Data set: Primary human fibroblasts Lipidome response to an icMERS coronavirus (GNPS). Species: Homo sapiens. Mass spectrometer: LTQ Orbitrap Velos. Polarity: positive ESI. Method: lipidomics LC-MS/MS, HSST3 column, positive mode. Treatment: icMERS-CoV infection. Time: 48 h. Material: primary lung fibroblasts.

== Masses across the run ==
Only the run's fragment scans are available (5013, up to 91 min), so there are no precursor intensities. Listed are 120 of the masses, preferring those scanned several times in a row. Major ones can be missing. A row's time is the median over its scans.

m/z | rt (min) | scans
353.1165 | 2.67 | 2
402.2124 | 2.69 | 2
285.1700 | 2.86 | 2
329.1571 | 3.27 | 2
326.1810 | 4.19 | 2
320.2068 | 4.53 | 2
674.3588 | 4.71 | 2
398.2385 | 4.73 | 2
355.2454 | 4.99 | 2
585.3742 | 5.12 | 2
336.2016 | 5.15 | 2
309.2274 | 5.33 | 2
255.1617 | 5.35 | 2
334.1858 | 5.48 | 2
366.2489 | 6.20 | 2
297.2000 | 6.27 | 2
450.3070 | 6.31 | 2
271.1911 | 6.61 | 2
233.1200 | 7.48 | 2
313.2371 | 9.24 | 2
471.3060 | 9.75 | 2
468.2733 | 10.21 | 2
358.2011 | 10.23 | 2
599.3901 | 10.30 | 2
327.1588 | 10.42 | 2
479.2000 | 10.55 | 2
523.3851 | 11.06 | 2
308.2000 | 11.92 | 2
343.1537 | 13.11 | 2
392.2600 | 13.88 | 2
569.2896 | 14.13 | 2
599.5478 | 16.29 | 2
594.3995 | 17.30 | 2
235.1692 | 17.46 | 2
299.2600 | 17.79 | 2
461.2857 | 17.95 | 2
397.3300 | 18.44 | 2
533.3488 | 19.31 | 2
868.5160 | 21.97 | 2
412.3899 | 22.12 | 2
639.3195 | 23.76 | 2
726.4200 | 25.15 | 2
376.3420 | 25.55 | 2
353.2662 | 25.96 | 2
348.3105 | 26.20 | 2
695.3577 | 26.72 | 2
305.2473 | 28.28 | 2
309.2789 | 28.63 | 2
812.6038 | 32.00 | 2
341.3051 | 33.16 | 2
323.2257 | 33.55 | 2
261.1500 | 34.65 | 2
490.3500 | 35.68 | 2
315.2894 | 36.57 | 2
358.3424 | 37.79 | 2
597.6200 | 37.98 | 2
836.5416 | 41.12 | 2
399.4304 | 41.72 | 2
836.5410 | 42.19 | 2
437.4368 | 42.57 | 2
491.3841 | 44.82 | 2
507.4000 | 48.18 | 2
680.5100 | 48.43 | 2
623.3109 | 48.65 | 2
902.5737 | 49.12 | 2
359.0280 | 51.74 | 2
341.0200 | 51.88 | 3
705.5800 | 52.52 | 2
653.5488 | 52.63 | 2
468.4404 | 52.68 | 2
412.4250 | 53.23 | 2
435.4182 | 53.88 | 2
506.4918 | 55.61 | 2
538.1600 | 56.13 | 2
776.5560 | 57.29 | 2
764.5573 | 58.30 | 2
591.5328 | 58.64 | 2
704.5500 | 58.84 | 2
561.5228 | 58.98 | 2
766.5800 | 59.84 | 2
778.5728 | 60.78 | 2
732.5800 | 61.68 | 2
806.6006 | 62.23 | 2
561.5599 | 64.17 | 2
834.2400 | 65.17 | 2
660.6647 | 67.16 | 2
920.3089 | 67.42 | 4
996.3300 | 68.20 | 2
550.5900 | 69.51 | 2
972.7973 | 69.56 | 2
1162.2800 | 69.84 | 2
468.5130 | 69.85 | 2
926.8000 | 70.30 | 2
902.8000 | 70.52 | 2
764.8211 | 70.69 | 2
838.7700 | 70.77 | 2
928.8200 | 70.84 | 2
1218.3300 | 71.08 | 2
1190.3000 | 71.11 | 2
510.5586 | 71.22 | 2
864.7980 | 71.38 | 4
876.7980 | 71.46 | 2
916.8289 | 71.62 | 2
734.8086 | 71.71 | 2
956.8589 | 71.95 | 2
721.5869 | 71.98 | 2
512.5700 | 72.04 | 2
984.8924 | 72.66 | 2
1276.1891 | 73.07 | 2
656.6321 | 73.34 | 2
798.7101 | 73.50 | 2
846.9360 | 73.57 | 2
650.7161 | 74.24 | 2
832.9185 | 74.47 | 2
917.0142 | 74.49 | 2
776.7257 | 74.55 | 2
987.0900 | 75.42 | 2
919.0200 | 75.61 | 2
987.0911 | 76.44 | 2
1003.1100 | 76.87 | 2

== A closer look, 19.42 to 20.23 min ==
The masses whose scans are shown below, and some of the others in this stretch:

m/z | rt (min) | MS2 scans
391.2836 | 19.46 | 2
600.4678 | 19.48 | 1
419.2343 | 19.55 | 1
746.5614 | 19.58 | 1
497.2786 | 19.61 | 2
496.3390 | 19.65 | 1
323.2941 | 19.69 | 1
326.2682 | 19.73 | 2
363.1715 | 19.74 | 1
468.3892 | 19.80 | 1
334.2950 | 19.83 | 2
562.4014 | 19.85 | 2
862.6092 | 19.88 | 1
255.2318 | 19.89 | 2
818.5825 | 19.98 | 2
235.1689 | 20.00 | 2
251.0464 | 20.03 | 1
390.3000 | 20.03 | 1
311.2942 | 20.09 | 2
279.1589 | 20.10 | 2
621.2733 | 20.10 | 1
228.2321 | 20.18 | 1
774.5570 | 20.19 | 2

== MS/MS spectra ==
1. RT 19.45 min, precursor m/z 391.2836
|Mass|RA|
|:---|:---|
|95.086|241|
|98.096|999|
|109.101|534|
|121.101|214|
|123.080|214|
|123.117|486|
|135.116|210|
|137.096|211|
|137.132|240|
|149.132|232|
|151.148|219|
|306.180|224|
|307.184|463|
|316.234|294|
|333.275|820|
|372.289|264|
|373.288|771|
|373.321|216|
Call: Tentative composition C24H39O4+. (p = 0.59).
Fragment ions:
  95.086 C7H11+
  109.101 C8H13+
  121.101 C9H13+
  123.080 C8H11O+
  123.117 C9H15+
  135.116 C10H15+
  137.096 C9H13O+
  137.132 C10H17+
  149.132 C11H17+
  151.148 C11H19+
Structure candidates, most likely first:
  Tasnemoxide A, CC1=C(CCC(C)(O)C=CCC2(C)CCC(C(C)C(=O)O)OO2)C(C)(C)CCC1 as [M+H-H2O]+ (0.14)
  CC(C)=CCCC(C)=CCCC(C)=CCCC(C)=CCOC(=O)CCC(=O)O as [M+H]+ (0.04)
  none of these (0.82)

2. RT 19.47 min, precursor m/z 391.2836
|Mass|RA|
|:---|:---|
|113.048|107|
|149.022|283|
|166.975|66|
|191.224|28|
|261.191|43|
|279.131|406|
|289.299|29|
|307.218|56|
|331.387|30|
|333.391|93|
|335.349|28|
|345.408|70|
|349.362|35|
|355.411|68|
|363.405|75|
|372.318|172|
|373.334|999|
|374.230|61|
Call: Tentative composition C24H39O4+. Some main peaks are unassigned, so the spectrum may be mixed.

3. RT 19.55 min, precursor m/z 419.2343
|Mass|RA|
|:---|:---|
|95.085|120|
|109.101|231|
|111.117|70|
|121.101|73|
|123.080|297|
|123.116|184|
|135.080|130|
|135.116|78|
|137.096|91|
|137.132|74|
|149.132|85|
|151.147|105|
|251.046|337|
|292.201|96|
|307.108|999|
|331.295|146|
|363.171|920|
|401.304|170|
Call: Ion C24H36O4P+, likely [M+H]+ of C24H35O4P; structure open. (p = 0.87).
Fragment ions:
  95.085 C7H11+
  109.101 C8H13+
  111.117 C8H15+
  121.101 C9H13+
  123.080 C8H11O+
  123.116 C9H15+
  135.080 C9H11O+
  135.116 C10H15+
  137.096 C9H13O+
  137.132 C10H17+
  149.132 C11H17+
  151.147 C11H19+
  251.046 C12H12O4P+ loss of C12H24
  307.108 C16H20O4P+ loss of C8H16
  363.171 C20H28O4P+ loss of C4H8

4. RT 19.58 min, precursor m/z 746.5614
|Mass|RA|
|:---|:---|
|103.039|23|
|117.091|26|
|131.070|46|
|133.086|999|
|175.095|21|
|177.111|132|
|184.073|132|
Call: Tentatively CCCCCCCCCCCCCOCCOCCOCCOCCOCCOCCOCCOCCOCCOCCOCCOCCO or a related isomer (C37H76O13, [M+NH4]+). (p = 0.51).
Fragment ions:
  131.070 C6H11O3+
  133.086 C6H13O3+
  177.111 C8H17O4+
Structure candidates for C37H76O13 [M+NH4]+, most likely first:
  CCCCCCCCCCCCCOCCOCCOCCOCCOCCOCCOCCOCCOCCOCCOCCOCCO (0.34)
  none of these (0.66)

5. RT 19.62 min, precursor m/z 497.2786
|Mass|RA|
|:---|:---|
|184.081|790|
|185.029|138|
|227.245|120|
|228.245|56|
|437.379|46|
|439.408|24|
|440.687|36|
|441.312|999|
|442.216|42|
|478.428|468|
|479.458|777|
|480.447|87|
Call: Tentative composition C28H43NaO4P+. This ion alone may not settle the call. Some main peaks are unassigned, so the spectrum may be mixed.

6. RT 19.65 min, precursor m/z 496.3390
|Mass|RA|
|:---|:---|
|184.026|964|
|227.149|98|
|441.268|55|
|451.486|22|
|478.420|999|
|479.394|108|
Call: The ion is C24H51NO7P+. A better scan would help confirm this. Some main peaks are unassigned, so the spectrum may be mixed.

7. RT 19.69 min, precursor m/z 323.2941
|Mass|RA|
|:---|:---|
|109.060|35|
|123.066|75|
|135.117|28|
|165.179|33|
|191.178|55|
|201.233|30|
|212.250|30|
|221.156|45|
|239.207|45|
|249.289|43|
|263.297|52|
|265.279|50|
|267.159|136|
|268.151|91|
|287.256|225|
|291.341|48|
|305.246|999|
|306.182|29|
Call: The ion is C21H39O2+. A better scan would help confirm this. Some main peaks are unassigned, so the spectrum may be mixed.

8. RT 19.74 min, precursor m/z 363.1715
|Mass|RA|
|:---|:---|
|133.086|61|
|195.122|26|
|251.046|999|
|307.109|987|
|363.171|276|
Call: Ion C20H28O4P+, likely [M+H]+ of C20H27O4P; structure open. (p = 0.72). Class: Organic phosphoric acids and derivatives.
Fragment ions:
  251.046 C12H12O4P+ loss of C8H16
  307.109 C16H20O4P+ loss of C4H8
  363.171 precursor
Structure candidates for C20H27O4P [M+H]+, most likely first:
  bis(4-tert-butylphenyl) hydrogen phosphate, CC(C)(C)c1ccc(OP(=O)(O)Oc2ccc(C(C)(C)C)cc2)cc1 (0.28)
  bis(2-tert-butylphenyl) hydrogen phosphate, CC(C)(C)c1ccccc1OP(=O)(O)Oc1ccccc1C(C)(C)C (0.08)
  none of these (0.64)

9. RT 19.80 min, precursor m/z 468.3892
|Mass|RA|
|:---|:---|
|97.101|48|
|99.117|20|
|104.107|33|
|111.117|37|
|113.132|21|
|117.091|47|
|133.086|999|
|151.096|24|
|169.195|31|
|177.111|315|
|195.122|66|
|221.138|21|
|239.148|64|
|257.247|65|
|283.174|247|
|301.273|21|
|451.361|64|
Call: Tentatively Hexaethylene glycol monododecyl ether, CCCCCCCCCCCCOCCOCCOCCOCCOCCOCCO or a related isomer (C24H50O7, [M+NH4]+). (p = 0.52). Class: Organooxygen compounds.
Fragment ions:
  97.101 C7H13+
  117.091 C6H13O2+
  195.122 C8H19O5+
  239.148 C10H23O6+
  257.247 C16H33O2+
  283.174 C12H27O7+ loss of C12H27N
  451.361 C24H51O7+ loss of NH3
Structure candidates for C24H50O7 [M+NH4]+, most likely first:
  Hexaethylene glycol monododecyl ether, CCCCCCCCCCCCOCCOCCOCCOCCOCCOCCO (0.34)
  none of these (0.66)

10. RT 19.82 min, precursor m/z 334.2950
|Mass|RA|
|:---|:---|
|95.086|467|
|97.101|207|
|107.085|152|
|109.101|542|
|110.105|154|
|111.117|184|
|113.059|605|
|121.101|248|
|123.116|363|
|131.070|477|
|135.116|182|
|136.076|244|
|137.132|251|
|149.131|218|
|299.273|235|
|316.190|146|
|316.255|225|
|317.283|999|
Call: Fragments with one fitting formula: 123.116 C9H15+, 111.117 C8H15+, 109.101 C8H13+, 107.085 C8H11+, 97.101 C7H13+, 95.086 C7H11+.

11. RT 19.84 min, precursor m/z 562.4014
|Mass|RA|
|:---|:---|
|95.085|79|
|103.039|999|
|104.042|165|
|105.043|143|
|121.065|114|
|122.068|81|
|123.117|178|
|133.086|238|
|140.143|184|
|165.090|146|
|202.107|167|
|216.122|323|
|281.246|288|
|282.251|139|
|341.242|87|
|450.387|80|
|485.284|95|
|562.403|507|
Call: Fragments with one fitting formula: 140.143 C9H18N+, 123.117 C9H15+, 103.039 C4H7O3+, 95.085 C7H11+.

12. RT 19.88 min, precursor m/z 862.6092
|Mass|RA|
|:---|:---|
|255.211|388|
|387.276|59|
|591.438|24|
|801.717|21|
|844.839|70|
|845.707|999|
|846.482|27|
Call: Tentative composition C42H88NO16+. A better scan would help confirm this. Some main peaks are unassigned, so the spectrum may be mixed.

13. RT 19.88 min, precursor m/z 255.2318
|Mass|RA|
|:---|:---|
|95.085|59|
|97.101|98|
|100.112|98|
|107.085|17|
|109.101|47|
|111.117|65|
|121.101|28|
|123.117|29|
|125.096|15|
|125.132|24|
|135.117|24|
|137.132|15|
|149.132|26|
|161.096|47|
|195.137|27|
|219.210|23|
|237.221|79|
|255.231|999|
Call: The ion is C16H31O2+. (p = 1.00).
Fragment ions:
  95.085 C7H11+ loss of C9H20O2
  97.101 C7H13+ loss of C9H18O2
  107.085 C8H11+
  109.101 C8H13+ loss of C8H18O2
  111.117 C8H15+ loss of C8H16O2
  121.101 C9H13+
  123.117 C9H15+ loss of C7H16O2
  125.096 C8H13O+ loss of C8H18O
  125.132 C9H17+ loss of C7H14O2
  135.117 C10H15+
  137.132 C10H17+ loss of C6H14O2
  219.210 C16H27+ loss of 2 H2O
  237.221 C16H29O+ loss of H2O
  255.231 precursor

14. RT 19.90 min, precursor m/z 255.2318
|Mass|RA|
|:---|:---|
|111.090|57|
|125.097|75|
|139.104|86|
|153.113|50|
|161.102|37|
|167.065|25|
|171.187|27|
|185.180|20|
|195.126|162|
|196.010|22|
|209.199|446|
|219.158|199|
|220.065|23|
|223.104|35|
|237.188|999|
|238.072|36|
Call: The ion is C16H31O2+. A better scan would help confirm this. Some main peaks are unassigned, so the spectrum may be mixed.

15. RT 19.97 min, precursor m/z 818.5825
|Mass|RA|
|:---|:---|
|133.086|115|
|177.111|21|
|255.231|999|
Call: Tentatively CCCCCCCCCCCCCC(=O)OCCOCCOCCOCCOCCOCCOCCOCCOCCOCCOCCOCCOCCO or a related isomer (C40H80O15, [M+NH4]+). (p = 0.52). Class: Fatty Acyls.
Fragment ions:
  133.086 C6H13O3+
  255.231 C16H31O2+
Structure candidates for C40H80O15 [M+NH4]+, most likely first:
  CCCCCCCCCCCCCC(=O)OCCOCCOCCOCCOCCOCCOCCOCCOCCOCCOCCOCCOCCO (0.45)
  none of these (0.55)

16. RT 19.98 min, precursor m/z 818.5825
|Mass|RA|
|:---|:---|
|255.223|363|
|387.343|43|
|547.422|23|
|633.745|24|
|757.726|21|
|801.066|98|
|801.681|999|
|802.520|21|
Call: The ion is C40H84NO15+. A better scan would help confirm this. Some main peaks are unassigned, so the spectrum may be mixed.

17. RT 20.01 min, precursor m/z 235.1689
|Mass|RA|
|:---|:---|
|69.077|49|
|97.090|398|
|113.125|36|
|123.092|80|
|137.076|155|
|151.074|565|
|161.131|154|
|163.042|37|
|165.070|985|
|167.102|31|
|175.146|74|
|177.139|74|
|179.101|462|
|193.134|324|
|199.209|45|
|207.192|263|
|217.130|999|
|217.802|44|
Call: Tentative composition C15H23O2+. Some main peaks are unassigned, so the spectrum may be mixed.

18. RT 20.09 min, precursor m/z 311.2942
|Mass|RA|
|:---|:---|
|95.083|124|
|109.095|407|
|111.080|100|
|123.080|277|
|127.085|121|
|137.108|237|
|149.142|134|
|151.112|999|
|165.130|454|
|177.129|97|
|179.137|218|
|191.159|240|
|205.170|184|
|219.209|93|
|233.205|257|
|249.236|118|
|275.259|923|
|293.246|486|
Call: Tentative composition C20H39O2+. Some main peaks are unassigned, so the spectrum may be mixed.

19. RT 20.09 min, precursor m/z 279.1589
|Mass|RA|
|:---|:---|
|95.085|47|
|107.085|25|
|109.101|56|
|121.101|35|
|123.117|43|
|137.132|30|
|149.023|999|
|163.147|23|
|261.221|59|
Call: Ion C16H23O4+, likely [M+H]+ of C16H22O4; structure open. (p = 0.95). Class: Benzene and substituted derivatives.
Fragment ions:
  95.085 C7H11+ loss of C9H12O4
  109.101 C8H13+ loss of C8H10O4
  123.117 C9H15+ loss of C7H8O4
  149.023 C8H5O3+ loss of C8H18O

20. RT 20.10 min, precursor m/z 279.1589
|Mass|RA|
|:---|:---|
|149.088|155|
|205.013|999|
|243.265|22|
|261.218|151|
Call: The ion is C16H23O4+. A better scan would help confirm this. Some main peaks are unassigned, so the spectrum may be mixed.

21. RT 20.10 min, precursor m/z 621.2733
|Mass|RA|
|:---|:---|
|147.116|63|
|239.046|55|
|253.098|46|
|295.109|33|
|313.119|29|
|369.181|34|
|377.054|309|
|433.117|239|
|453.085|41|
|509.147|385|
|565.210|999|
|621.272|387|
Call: Losses from the precursor: C4H8 to 565.210. Fragments with one fitting formula: 147.116 C11H15+.

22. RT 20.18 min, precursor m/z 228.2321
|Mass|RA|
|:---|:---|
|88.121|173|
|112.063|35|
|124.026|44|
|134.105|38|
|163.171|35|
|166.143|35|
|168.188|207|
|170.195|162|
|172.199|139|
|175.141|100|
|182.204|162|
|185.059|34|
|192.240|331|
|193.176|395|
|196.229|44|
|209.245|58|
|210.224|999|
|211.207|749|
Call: Tentative composition C14H30NO+.

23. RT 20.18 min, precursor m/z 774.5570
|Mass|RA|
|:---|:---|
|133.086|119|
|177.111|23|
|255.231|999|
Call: Tentatively CCCCCCCCCCCCCC(=O)OCCOCCOCCOCCOCCOCCOCCOCCOCCOCCOCCOCCO or a related isomer (C38H76O14, [M+NH4]+). (p = 0.51).
Fragment ions:
  133.086 C6H13O3+
  255.231 C16H31O2+
Structure candidates for C38H76O14 [M+NH4]+, most likely first:
  CCCCCCCCCCCCCC(=O)OCCOCCOCCOCCOCCOCCOCCOCCOCCOCCOCCOCCO (0.33)
  none of these (0.67)

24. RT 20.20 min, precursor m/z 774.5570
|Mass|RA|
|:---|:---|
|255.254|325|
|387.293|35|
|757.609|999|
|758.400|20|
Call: The ion is C38H80NO14+. A better scan would help confirm this. Some main peaks are unassigned, so the spectrum may be mixed.

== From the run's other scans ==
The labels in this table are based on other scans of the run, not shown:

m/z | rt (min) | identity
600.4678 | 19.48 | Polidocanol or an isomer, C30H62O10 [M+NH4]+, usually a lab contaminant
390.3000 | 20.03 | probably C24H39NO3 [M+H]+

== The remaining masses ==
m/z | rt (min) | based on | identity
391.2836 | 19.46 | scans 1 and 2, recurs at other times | tentatively C24H39O4+ (perhaps background, or a peak's tail)
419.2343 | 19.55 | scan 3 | probably C24H35O4P [M+H]+
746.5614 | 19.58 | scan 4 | tentatively CCCCCCCCCCCCCOCCOCCOCCOCCOCCOCCOCCOCCOCCOCCOCCOCCO or an isomer, C37H76O13 [M+NH4]+, usually a lab contaminant
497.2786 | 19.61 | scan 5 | tentatively C28H43NaO4P+ (the spectrum may be mixed)
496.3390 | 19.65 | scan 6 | probably C24H51NO7P+ (the spectrum may be mixed)
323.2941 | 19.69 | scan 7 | probably C21H39O2+ (the spectrum may be mixed)
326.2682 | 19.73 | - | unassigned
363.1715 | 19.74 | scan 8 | probably C20H27O4P [M+H]+
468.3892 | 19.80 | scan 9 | tentatively Hexaethylene glycol monododecyl ether or an isomer, C24H50O7 [M+NH4]+, usually a lab contaminant
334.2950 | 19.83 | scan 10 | unassigned
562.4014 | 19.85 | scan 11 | unassigned
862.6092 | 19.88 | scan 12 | tentatively C42H88NO16+ (the spectrum may be mixed)
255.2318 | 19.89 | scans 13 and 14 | C16H31O2+
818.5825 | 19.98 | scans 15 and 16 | tentatively CCCCCCCCCCCCCC(=O)OCCOCCOCCOCCOCCOCCOCCOCCOCCOCCOCCOCCOCCO or an isomer, C40H80O15 [M+NH4]+, usually a lab contaminant
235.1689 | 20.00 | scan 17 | tentatively C15H23O2+ (the spectrum may be mixed)
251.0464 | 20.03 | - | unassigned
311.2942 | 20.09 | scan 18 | tentatively C20H39O2+ (the spectrum may be mixed)
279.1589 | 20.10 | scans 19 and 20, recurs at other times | probably C16H22O4 [M+H]+ (perhaps background, or a peak's tail)
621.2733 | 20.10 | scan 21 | unassigned
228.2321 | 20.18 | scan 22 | tentatively C14H30NO+
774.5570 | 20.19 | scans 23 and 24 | tentatively CCCCCCCCCCCCCC(=O)OCCOCCOCCOCCOCCOCCOCCOCCOCCOCCOCCOCCO or an isomer, C38H76O14 [M+NH4]+, usually a lab contaminant